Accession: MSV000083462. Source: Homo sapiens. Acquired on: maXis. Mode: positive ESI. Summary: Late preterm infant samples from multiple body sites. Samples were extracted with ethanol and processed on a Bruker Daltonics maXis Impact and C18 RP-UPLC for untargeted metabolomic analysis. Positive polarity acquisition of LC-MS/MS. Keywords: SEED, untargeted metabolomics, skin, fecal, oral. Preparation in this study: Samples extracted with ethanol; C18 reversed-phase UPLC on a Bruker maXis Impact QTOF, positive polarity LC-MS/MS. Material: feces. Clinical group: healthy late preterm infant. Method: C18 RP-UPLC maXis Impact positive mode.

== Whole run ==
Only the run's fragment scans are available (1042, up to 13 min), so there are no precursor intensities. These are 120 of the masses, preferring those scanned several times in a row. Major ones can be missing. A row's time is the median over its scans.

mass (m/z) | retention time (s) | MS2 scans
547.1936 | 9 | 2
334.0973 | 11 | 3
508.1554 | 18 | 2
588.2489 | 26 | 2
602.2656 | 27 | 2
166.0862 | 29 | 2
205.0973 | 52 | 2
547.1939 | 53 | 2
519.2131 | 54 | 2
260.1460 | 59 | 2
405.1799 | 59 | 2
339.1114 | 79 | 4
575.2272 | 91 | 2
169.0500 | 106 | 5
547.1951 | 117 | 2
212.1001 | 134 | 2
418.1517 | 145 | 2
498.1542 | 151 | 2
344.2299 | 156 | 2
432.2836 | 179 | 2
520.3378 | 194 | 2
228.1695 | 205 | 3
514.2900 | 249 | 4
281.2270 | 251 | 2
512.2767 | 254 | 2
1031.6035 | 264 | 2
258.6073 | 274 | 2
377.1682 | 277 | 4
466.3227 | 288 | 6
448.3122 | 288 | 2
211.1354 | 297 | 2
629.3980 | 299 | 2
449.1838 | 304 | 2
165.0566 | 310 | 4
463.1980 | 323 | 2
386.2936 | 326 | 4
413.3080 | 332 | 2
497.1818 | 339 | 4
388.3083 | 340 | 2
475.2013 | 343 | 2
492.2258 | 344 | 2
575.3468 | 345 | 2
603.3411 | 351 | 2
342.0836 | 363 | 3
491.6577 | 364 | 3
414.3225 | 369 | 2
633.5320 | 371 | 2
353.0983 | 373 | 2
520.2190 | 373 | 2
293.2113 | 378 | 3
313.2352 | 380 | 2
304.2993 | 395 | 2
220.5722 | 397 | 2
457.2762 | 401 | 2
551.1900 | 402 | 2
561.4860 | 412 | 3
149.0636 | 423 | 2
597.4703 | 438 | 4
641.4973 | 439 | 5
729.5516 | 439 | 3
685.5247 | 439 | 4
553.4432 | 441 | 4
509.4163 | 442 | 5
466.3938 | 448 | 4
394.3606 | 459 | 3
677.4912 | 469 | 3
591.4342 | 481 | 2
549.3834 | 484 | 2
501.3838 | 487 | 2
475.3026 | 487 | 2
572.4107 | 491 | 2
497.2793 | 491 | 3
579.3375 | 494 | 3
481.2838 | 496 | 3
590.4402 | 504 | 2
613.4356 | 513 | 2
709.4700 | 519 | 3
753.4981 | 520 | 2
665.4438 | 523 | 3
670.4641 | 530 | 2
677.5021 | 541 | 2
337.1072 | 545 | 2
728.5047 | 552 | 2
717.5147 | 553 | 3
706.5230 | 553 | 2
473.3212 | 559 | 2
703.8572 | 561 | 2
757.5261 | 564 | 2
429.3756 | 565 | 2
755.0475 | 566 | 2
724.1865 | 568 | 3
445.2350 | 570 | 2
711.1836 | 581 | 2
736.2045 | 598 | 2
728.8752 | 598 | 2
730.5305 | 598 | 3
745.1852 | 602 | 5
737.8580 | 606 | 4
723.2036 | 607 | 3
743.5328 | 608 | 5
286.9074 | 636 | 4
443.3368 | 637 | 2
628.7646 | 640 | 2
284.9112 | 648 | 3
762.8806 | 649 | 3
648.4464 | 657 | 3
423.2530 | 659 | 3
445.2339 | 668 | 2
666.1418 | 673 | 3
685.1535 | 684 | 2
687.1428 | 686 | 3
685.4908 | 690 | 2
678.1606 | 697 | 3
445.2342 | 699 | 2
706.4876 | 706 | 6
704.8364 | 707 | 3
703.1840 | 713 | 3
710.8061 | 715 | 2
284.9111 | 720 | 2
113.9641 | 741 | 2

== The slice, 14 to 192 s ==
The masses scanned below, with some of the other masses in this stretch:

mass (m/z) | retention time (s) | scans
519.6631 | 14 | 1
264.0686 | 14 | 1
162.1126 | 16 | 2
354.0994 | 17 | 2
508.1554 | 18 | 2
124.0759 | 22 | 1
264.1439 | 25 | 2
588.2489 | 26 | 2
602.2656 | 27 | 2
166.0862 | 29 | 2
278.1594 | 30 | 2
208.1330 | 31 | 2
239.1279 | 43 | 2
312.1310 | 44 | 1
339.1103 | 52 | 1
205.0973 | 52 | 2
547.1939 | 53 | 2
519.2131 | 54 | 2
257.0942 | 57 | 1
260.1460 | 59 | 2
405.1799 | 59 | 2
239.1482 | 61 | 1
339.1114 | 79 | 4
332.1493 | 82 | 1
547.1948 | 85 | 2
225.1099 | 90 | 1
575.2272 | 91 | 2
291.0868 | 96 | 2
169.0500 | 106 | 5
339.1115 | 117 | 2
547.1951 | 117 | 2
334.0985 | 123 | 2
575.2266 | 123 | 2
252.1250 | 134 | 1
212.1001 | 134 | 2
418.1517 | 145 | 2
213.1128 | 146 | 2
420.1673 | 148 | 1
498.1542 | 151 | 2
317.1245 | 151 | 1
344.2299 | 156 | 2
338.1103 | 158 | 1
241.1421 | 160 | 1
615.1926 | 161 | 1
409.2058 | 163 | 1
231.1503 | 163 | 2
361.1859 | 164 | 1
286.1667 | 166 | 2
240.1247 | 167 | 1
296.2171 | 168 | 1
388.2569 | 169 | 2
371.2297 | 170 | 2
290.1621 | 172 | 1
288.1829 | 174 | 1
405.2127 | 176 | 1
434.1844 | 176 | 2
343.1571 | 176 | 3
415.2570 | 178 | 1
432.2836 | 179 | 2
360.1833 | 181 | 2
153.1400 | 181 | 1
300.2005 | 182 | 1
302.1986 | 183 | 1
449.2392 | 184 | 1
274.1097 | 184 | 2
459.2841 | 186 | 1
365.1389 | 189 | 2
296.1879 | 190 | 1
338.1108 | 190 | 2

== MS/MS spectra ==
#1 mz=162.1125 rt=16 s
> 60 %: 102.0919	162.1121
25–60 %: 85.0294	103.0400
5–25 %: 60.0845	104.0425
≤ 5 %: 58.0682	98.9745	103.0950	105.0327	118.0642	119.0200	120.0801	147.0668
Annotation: The ion is C7H16NO3+.
Fragment ions:
  162.1121 C7H16NO3+ (precursor)
  103.0400 C4H7O3+
  102.0919 C5H12NO+
  85.0294 C4H5O2+

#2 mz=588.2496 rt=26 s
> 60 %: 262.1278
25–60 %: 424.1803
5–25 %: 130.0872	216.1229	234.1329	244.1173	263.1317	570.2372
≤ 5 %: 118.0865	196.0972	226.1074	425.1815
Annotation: C23H42NO16+; most likely C23H41NO16 as [M+H]+. No structure assigned.
Fragment ions:
  570.2372 C23H40NO15+
  424.1803 C17H30NO11+
  262.1278 C11H20NO6+
  244.1173 C11H18NO5+
  234.1329 C10H20NO5+
  226.1074 C11H16NO4+
  216.1229 C10H18NO4+
  196.0972 C10H14NO3+
  130.0872 C6H12NO2+
  118.0865 C5H12NO2+

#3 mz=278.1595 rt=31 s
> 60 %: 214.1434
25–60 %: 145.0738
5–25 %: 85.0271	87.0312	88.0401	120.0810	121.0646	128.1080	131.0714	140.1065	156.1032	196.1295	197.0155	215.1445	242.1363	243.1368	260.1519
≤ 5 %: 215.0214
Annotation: C12H24NO6+; most likely C12H23NO6 as [M+H]+. No structure assigned.
Fragment ions:
  260.1519 C12H22NO5+
  214.1434 C11H20NO3+
  156.1032 C8H14NO2+
  140.1065 C8H14NO+
  131.0714 C6H11O3+
  128.1080 C7H14NO+
  121.0646 C8H9O+
  120.0810 C8H10N+
  88.0401 C3H6NO2+
  85.0271 C4H5O2+

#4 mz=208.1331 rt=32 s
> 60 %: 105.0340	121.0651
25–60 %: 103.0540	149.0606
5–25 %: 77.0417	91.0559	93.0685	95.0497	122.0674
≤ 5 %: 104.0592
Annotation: The ion is C12H18NO2+.
Fragment ions:
  149.0606 C9H9O2+
  121.0651 C8H9O+
  105.0340 C7H5O+
  103.0540 C8H7+
  95.0497 C6H7O+
  93.0685 C7H9+
  91.0559 C7H7+

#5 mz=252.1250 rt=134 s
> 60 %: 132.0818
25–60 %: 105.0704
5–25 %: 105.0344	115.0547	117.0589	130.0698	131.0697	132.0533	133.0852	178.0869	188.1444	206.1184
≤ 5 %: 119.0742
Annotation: C13H18NO4+; most likely C13H17NO4 as [M+H]+. No structure assigned. Likely class: Carboxylic acids and derivatives.
Possible structures for C13H17NO4 [M+H]+ (probability):
  0.21 2-[(2-ethoxy-2-oxoethyl)amino]-3-phenylpropanoic acid, CCOC(=O)CNC(Cc1ccccc1)C(=O)O
  0.79 something else
Fragment ions:
  206.1184 C12H16NO2+
  178.0869 C10H12NO2+
  132.0818 C9H10N+
  131.0697 C6H11O3+
  115.0547 C9H7+
  105.0704 C8H9+
  105.0344 C7H5O+

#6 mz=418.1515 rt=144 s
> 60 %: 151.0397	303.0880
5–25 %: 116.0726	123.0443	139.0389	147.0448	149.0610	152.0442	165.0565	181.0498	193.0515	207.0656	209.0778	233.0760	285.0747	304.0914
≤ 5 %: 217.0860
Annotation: C21H24NO8+; most likely C21H23NO8 as [M+H]+. No structure assigned.
Possible structures for C21H23NO8 [M+H]+ (probability):
  0.17 O=C(O)C1CCCN1Cc1c(O)cc(O)c2c1OC(c1ccc(O)c(O)c1)C(O)C2 (in silico)
  0.83 something else
Fragment ions:
  303.0880 C16H15O6+
  285.0747 C16H13O5+
  217.0860 C13H13O3+
  207.0656 C11H11O4+
  193.0515 C10H9O4+
  181.0498 C9H9O4+
  165.0565 C9H9O3+
  151.0397 C8H7O3+
  149.0610 C9H9O2+
  147.0448 C9H7O2+
  139.0389 C7H7O3+
  123.0443 C7H7O2+
  116.0726 C5H10NO2+

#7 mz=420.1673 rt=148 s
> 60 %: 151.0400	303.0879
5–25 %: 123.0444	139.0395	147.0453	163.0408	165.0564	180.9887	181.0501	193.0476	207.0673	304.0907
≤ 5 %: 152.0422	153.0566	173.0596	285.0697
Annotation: The ion is C21H26NO8+. This scan alone may not settle the call.
Fragment ions:
  303.0879 C16H15O6+
  207.0673 C11H11O4+
  181.0501 C9H9O4+
  173.0596 C11H9O2+
  165.0564 C9H9O3+
  163.0408 C9H7O3+
  153.0566 C8H9O3+
  151.0400 C8H7O3+
  147.0453 C9H7O2+
  139.0395 C7H7O3+
  123.0444 C7H7O2+

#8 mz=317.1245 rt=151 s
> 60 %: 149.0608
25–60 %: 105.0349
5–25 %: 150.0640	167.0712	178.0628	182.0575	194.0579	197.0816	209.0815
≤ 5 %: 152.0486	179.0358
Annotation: Best ion formula, uncertain: C18H19O5+. What was isolated is the M+2 isotope of that ion.

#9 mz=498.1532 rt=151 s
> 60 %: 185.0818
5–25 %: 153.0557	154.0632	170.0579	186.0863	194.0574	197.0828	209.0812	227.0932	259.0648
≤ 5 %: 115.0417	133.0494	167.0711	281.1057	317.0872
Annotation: Best ion formula, uncertain: C19H29N3NaO9S+. This ion alone may not settle the call.
Fragment ions:
  227.0932 C11H15O5+
  197.0828 C10H13O4+
  185.0818 C9H13O4+
  167.0711 C9H11O3+
  153.0557 C8H9O3+
  133.0494 C5H9O4+

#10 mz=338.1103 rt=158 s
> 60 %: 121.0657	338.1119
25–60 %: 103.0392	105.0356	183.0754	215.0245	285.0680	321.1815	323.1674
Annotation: Best ion formula, uncertain: C18H18NaO5+. What was isolated is the M+1 isotope of that ion.

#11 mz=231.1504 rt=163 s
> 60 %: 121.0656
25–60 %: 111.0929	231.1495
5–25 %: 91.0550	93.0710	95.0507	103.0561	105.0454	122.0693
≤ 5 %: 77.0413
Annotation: Best ion formula, uncertain: C14H19N2O+. This scan alone may not settle the call.
Fragment ions:
  231.1495 C14H19N2O+ (precursor)
  121.0656 C8H9O+
  111.0929 C6H11N2+
  105.0454 C6H5N2+
  103.0561 C8H7+
  95.0507 C6H7O+
  93.0710 C7H9+
  91.0550 C7H7+

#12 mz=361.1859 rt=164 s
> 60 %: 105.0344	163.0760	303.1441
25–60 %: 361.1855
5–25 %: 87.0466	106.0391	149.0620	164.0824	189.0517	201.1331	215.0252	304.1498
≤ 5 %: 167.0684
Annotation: Best ion formula, uncertain: C20H26NO5+. What was isolated is the M+1 isotope of that ion.

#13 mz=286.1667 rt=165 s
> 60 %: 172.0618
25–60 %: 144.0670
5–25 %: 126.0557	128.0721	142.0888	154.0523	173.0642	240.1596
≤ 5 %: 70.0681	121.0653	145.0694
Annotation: C14H24NO5+; most likely C14H23NO5 as [M+H]+. No structure assigned.
Fragment ions:
  240.1596 C13H22NO3+
  172.0618 C7H10NO4+
  154.0523 C7H8NO3+
  144.0670 C6H10NO3+
  142.0888 C7H12NO2+
  128.0721 C6H10NO2+
  126.0557 C6H8NO2+
  121.0653 C8H9O+

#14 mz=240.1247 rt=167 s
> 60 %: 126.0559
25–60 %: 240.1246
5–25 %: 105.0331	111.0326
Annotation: C12H18NO4+; most likely C12H17NO4 as [M+H]+. No structure assigned.
Fragment ions:
  240.1246 C12H18NO4+ (precursor)
  126.0559 C6H8NO2+
  105.0331 C7H5O+

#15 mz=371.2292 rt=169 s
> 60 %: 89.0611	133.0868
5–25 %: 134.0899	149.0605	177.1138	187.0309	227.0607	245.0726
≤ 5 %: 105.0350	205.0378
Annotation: [M+H]+ of C16H34O9, probably Octaethylene glycol, OCCOCCOCCOCCOCCOCCOCCOCCO. Likely class: Organooxygen compounds.
Possible structures for C16H34O9 [M+H]+ (probability):
  0.89 Octaethylene glycol, OCCOCCOCCOCCOCCOCCOCCOCCO
  0.11 something else
Fragment ions:
  177.1138 C8H17O4+ (piece *CCOCCOCCOCCO)
  149.0605 C9H9O2+
  133.0868 C6H13O3+ (piece *CCOCCOCCO)
  105.0350 C7H5O+
  89.0611 C4H9O2+ (piece *CCOCCO)

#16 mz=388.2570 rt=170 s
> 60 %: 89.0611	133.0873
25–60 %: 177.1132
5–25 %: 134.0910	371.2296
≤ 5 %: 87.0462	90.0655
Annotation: Appears at about the same time as scan 15, and together they fit one molecule, C16H34O9, as [M+H]+ there and [M+NH4]+ here. [M+NH4]+ of C16H34O9, probably Octaethylene glycol, OCCOCCOCCOCCOCCOCCOCCOCCO.
Possible structures for C16H34O9 [M+NH4]+ (probability):
  0.89 Octaethylene glycol, OCCOCCOCCOCCOCCOCCOCCOCCO
  0.11 something else
Fragment ions:
  371.2296 C16H35O9+
  177.1132 C8H17O4+ (piece *CCOCCOCCOCCO)
  133.0873 C6H13O3+ (piece *CCOCCOCCO)
  89.0611 C4H9O2+ (piece *CCOCCO)
  87.0462 C4H7O2+

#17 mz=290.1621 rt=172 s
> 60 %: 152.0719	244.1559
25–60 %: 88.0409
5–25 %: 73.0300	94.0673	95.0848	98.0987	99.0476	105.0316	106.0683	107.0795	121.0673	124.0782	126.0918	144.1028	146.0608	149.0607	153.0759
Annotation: C13H24NO6+; most likely C13H23NO6 as [M+H]+. No structure assigned. Likely class: Carboxylic acids and derivatives. This scan alone may not settle the call.
Fragment ions:
  244.1559 C12H22NO4+
  152.0719 C8H10NO2+
  149.0607 C9H9O2+
  146.0608 C9H8NO+
  144.1028 C7H14NO2+
  126.0918 C7H12NO+
  124.0782 C7H10NO+
  121.0673 C8H9O+
  98.0987 C6H12N+
  95.0848 C7H11+
  94.0673 C6H8N+
  88.0409 C3H6NO2+
  73.0300 C3H5O2+

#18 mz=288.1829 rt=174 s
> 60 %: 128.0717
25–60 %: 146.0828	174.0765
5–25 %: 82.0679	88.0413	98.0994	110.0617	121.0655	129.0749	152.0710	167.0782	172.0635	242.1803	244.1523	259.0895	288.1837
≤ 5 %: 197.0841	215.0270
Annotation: C14H26NO5+; most likely C14H25NO5 as [M+H]+. No structure assigned.
Fragment ions:
  288.1837 C14H26NO5+ (precursor)
  174.0765 C7H12NO4+
  152.0710 C8H10NO2+
  146.0828 C6H12NO3+
  128.0717 C6H10NO2+
  121.0655 C8H9O+
  110.0617 C6H8NO+
  88.0413 C3H6NO2+

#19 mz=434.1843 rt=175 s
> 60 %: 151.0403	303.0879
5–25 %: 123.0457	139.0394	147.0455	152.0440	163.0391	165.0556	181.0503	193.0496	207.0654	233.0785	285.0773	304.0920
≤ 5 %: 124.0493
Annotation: Best ion formula, uncertain: C22H28NO8+.
Fragment ions:
  303.0879 C16H15O6+
  285.0773 C16H13O5+
  207.0654 C11H11O4+
  193.0496 C10H9O4+
  181.0503 C9H9O4+
  165.0556 C9H9O3+
  163.0391 C9H7O3+
  151.0403 C8H7O3+
  147.0455 C9H7O2+
  139.0394 C7H7O3+
  123.0457 C7H7O2+

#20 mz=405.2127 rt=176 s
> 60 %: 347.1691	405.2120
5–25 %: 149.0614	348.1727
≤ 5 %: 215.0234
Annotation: C17H34NaO9+; most likely C17H34O9 as [M+Na]+. No structure assigned. This ion alone may not settle the call.
Fragment ions:
  405.2120 C17H34NaO9+ (precursor)
  149.0614 C9H9O2+

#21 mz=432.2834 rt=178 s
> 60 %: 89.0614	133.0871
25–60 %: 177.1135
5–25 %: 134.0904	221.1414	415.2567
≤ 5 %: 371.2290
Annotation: [M+NH4]+ of C18H38O10, probably Nonaethylene glycol, OCCOCCOCCOCCOCCOCCOCCOCCOCCO. Likely class: Organooxygen compounds.
Possible structures for C18H38O10 [M+NH4]+ (probability):
  0.86 Nonaethylene glycol, OCCOCCOCCOCCOCCOCCOCCOCCOCCO
  0.14 something else
Fragment ions:
  415.2567 C18H39O10+
  371.2290 C16H35O9+ (piece *OCCOCCOCCOCCOCCOCCOCCOCCO)
  221.1414 C10H21O5+ (piece *CCOCCOCCOCCOCCO)
  177.1135 C8H17O4+ (piece *CCOCCOCCOCCO)
  133.0871 C6H13O3+ (piece *CCOCCOCCO)
  89.0614 C4H9O2+ (piece *CCOCCO)

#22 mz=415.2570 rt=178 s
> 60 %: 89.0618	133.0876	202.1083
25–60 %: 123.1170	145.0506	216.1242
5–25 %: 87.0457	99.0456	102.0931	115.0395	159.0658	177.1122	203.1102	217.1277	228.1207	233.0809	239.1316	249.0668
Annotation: Appears at about the same time as scan 21, and together they fit one molecule, C18H38O10, as [M+NH4]+ there and [M+H]+ here. [M+H]+ of C18H38O10, probably Nonaethylene glycol, OCCOCCOCCOCCOCCOCCOCCOCCOCCO.
Possible structures for C18H38O10 [M+H]+ (probability):
  0.84 Nonaethylene glycol, OCCOCCOCCOCCOCCOCCOCCOCCOCCO
  0.16 something else
Fragment ions:
  177.1122 C8H17O4+ (piece *CCOCCOCCOCCO)
  159.0658 C7H11O4+
  145.0506 C6H9O4+
  133.0876 C6H13O3+ (piece *CCOCCOCCO)
  123.1170 C9H15+
  115.0395 C5H7O3+
  99.0456 C5H7O2+
  89.0618 C4H9O2+ (piece *CCOCCO)
  87.0457 C4H7O2+

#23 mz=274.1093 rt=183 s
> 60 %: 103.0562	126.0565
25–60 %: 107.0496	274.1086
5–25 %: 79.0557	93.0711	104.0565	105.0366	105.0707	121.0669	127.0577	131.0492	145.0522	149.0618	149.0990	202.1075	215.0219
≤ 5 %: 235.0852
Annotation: The ion is C15H16NO4+.
Possible structures for C15H15NO4 [M+H]+ (probability):
  0.14 Cc1c(O)c(=O)ccn1C(Cc1ccccc1)C(=O)O
  0.86 something else
Fragment ions:
  274.1086 C15H16NO4+ (precursor)
  149.0618 C9H9O2+
  131.0492 C9H7O+
  126.0565 C6H8NO2+
  121.0669 C8H9O+
  107.0496 C7H7O+
  105.0707 C8H9+
  103.0562 C8H7+
  93.0711 C7H9+
  79.0557 C6H7+

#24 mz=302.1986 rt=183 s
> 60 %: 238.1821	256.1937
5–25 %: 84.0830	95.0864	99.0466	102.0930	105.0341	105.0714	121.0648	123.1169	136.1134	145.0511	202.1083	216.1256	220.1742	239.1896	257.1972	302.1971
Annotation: C15H28NO5+; most likely C15H27NO5 as [M+H]+. No structure assigned. Likely class: Carboxylic acids and derivatives.
Fragment ions:
  302.1971 C15H28NO5+ (precursor)
  256.1937 C14H26NO3+
  238.1821 C14H24NO2+
  216.1256 C10H18NO4+
  202.1083 C9H16NO4+
  145.0511 C6H9O4+
  136.1134 C9H14N+
  123.1169 C9H15+
  121.0648 C8H9O+
  105.0714 C8H9+
  105.0341 C7H5O+
  102.0930 C5H12NO+
  95.0864 C7H11+
  84.0830 C5H10N+

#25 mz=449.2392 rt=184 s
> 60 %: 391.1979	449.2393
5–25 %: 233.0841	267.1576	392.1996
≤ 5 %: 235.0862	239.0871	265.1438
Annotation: Best ion formula, uncertain: C19H38NaO10+. This ion alone may not settle the call.

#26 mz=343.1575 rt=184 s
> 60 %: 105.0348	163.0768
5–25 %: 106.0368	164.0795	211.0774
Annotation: Tentatively Di(propylene glycol) dibenzoate, CC(COCC(C)OC(=O)c1ccccc1)OC(=O)c1ccccc1 (C20H22O5, [M+H]+).
Possible structures for C20H22O5 [M+H]+ (probability):
  0.58 Di(propylene glycol) dibenzoate, CC(COCC(C)OC(=O)c1ccccc1)OC(=O)c1ccccc1
  0.11 2-(2-benzoyloxypropoxy)propyl benzoate, CC(COC(=O)c1ccccc1)OCC(C)OC(=O)c1ccccc1
  0.10 3-(3-benzoyloxypropoxy)propyl benzoate, O=C(OCCCOCCCOC(=O)c1ccccc1)c1ccccc1
  0.09 2-(1-benzoyloxypropan-2-yloxy)propyl benzoate, CC(COC(=O)c1ccccc1)OC(C)COC(=O)c1ccccc1
  0.12 something else
Fragment ions:
  211.0774 C14H11O2+
  163.0768 C10H11O2+
  105.0348 C7H5O+

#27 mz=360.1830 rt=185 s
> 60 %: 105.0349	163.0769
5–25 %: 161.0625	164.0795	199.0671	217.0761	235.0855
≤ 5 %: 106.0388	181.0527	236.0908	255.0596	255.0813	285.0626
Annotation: C20H26NO5+; most likely C20H22O5 as [M+NH4]+. No structure assigned.
Fragment ions:
  163.0769 C10H11O2+
  161.0625 C10H9O2+
  105.0349 C7H5O+

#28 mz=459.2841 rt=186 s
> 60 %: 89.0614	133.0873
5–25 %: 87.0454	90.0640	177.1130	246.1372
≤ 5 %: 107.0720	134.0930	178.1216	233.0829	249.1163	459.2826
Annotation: [M+H]+ of C20H42O11, probably decaethylene glycol, OCCOCCOCCOCCOCCOCCOCCOCCOCCOCCO.
Possible structures for C20H42O11 [M+H]+ (probability):
  0.86 decaethylene glycol, OCCOCCOCCOCCOCCOCCOCCOCCOCCOCCO
  0.14 something else
Fragment ions:
  459.2826 C20H43O11+ (precursor)
  249.1163 C14H17O4+
  233.0829 C13H13O4+
  177.1130 C8H17O4+ (piece *CCOCCOCCOCCO)
  133.0873 C6H13O3+ (piece *CCOCCOCCO)
  107.0720 C4H11O3+ (piece *OCCOCCO)
  89.0614 C4H9O2+ (piece *CCOCCO)
  87.0454 C4H7O2+

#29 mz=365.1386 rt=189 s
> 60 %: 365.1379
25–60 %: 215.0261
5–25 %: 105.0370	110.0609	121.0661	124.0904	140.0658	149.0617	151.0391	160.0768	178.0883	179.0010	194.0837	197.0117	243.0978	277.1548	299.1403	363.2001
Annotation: Best ion formula, uncertain: C20H22NaO5+. This scan alone may not settle the call.

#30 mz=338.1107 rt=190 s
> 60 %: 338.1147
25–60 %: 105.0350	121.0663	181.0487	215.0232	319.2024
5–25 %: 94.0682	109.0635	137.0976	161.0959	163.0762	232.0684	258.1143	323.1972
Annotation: Tentatively Diethylene glycol dibenzoate, O=C(OCCOCCOC(=O)c1ccccc1)c1ccccc1 (C18H18O5, [M+Na]+). What was isolated is the M+1 isotope of that ion.

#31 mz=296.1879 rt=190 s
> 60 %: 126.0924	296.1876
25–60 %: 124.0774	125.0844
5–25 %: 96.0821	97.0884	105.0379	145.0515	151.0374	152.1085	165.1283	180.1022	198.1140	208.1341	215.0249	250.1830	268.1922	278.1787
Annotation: Best ion formula, uncertain: C16H26NO4+. This scan alone may not settle the call.
Fragment ions:
  296.1876 C16H26NO4+ (precursor)
  278.1787 C16H24NO3+
  268.1922 C15H26NO3+
  250.1830 C15H24NO2+
  208.1341 C12H18NO2+
  198.1140 C10H16NO3+
  180.1022 C10H14NO2+
  165.1283 C11H17O+
  152.1085 C9H14NO+
  145.0515 C6H9O4+
  126.0924 C7H12NO+
  124.0774 C7H10NO+
  96.0821 C6H10N+

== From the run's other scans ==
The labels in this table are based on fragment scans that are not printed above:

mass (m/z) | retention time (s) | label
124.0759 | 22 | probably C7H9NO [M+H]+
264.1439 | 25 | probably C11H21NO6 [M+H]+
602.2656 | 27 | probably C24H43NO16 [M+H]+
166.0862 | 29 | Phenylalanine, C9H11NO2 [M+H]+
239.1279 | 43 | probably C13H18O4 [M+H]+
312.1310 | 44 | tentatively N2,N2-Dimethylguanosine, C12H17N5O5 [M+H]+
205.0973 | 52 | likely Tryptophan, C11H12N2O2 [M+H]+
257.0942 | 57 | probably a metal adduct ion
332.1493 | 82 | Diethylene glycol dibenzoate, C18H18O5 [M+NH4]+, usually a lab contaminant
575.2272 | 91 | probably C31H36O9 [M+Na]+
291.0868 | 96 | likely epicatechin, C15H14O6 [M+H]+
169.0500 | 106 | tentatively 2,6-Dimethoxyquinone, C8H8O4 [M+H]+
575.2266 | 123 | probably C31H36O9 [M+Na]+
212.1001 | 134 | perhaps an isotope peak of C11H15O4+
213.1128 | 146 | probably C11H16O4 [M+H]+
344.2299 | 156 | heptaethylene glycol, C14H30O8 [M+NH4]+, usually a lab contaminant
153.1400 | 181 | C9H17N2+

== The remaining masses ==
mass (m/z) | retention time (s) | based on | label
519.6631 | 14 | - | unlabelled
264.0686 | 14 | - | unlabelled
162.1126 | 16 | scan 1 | C7H16NO3+
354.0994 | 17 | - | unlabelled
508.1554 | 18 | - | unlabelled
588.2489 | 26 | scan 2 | probably C23H41NO16 [M+H]+
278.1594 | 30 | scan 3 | probably C12H23NO6 [M+H]+
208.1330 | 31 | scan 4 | C12H18NO2+
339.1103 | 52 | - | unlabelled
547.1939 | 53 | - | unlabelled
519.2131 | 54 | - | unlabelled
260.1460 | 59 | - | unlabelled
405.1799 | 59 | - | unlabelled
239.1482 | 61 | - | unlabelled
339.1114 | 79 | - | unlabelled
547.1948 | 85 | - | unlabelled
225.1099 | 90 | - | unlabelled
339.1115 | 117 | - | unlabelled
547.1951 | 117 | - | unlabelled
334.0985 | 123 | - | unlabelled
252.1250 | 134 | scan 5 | probably C13H17NO4 [M+H]+
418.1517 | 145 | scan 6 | probably C21H23NO8 [M+H]+
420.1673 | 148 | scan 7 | probably C21H26NO8+
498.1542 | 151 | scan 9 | tentatively C19H29N3NaO9S+
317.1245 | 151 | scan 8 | perhaps an isotope peak of C18H19O5+
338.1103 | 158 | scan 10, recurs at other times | perhaps an isotope peak of C18H18NaO5+ (perhaps background, or a peak's tail)
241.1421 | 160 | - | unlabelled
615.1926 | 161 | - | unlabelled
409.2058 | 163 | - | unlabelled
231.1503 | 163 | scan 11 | tentatively C14H19N2O+
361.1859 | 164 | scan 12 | perhaps an isotope peak of C20H26NO5+
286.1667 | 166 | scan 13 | probably C14H23NO5 [M+H]+
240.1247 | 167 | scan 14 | probably C12H17NO4 [M+H]+
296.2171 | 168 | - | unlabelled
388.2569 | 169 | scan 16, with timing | probably [M+NH4]+ of the molecule that gives 371.2297 (likely Octaethylene glycol), usually a lab contaminant
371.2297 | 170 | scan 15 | likely Octaethylene glycol, C16H34O9 [M+H]+, usually a lab contaminant
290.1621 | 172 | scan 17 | probably C13H23NO6 [M+H]+
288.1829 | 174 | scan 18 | probably C14H25NO5 [M+H]+
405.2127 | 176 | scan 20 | probably C17H34O9 [M+Na]+
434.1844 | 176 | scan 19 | tentatively C22H28NO8+
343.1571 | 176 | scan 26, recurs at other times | tentatively Di(propylene glycol) dibenzoate, C20H22O5 [M+H]+, usually a lab contaminant (perhaps background, or a peak's tail)
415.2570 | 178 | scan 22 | likely Nonaethylene glycol, C18H38O10 [M+H]+, usually a lab contaminant
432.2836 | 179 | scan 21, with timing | probably [M+NH4]+ of the molecule that gives 415.2570 (likely Nonaethylene glycol), usually a lab contaminant
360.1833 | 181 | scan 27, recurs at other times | probably C20H22O5 [M+NH4]+ (perhaps background, or a peak's tail)
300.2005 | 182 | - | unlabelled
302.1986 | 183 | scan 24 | probably C15H27NO5 [M+H]+
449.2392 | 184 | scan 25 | tentatively C19H38NaO10+
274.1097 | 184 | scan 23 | C15H16NO4+
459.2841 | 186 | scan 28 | likely decaethylene glycol, C20H42O11 [M+H]+, usually a lab contaminant
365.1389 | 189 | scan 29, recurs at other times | tentatively C20H22NaO5+ (perhaps background, or a peak's tail)
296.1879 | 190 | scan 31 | tentatively C16H26NO4+, in a PEG-type series, so probably a contaminant
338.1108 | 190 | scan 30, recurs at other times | perhaps an isotope peak of C18H18NaO5+ (perhaps background, or a peak's tail)

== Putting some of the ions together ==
- At 170 s, 2 masses probably come from one molecule, likely Octaethylene glycol (C16H34O9), usually a lab contaminant: 371.2297 [M+H]+ and 388.2569 [M+NH4]+.
- At 178 s, 2 masses probably come from one molecule, likely Nonaethylene glycol (C18H38O10), usually a lab contaminant: 415.2570 [M+H]+ and 432.2836 [M+NH4]+.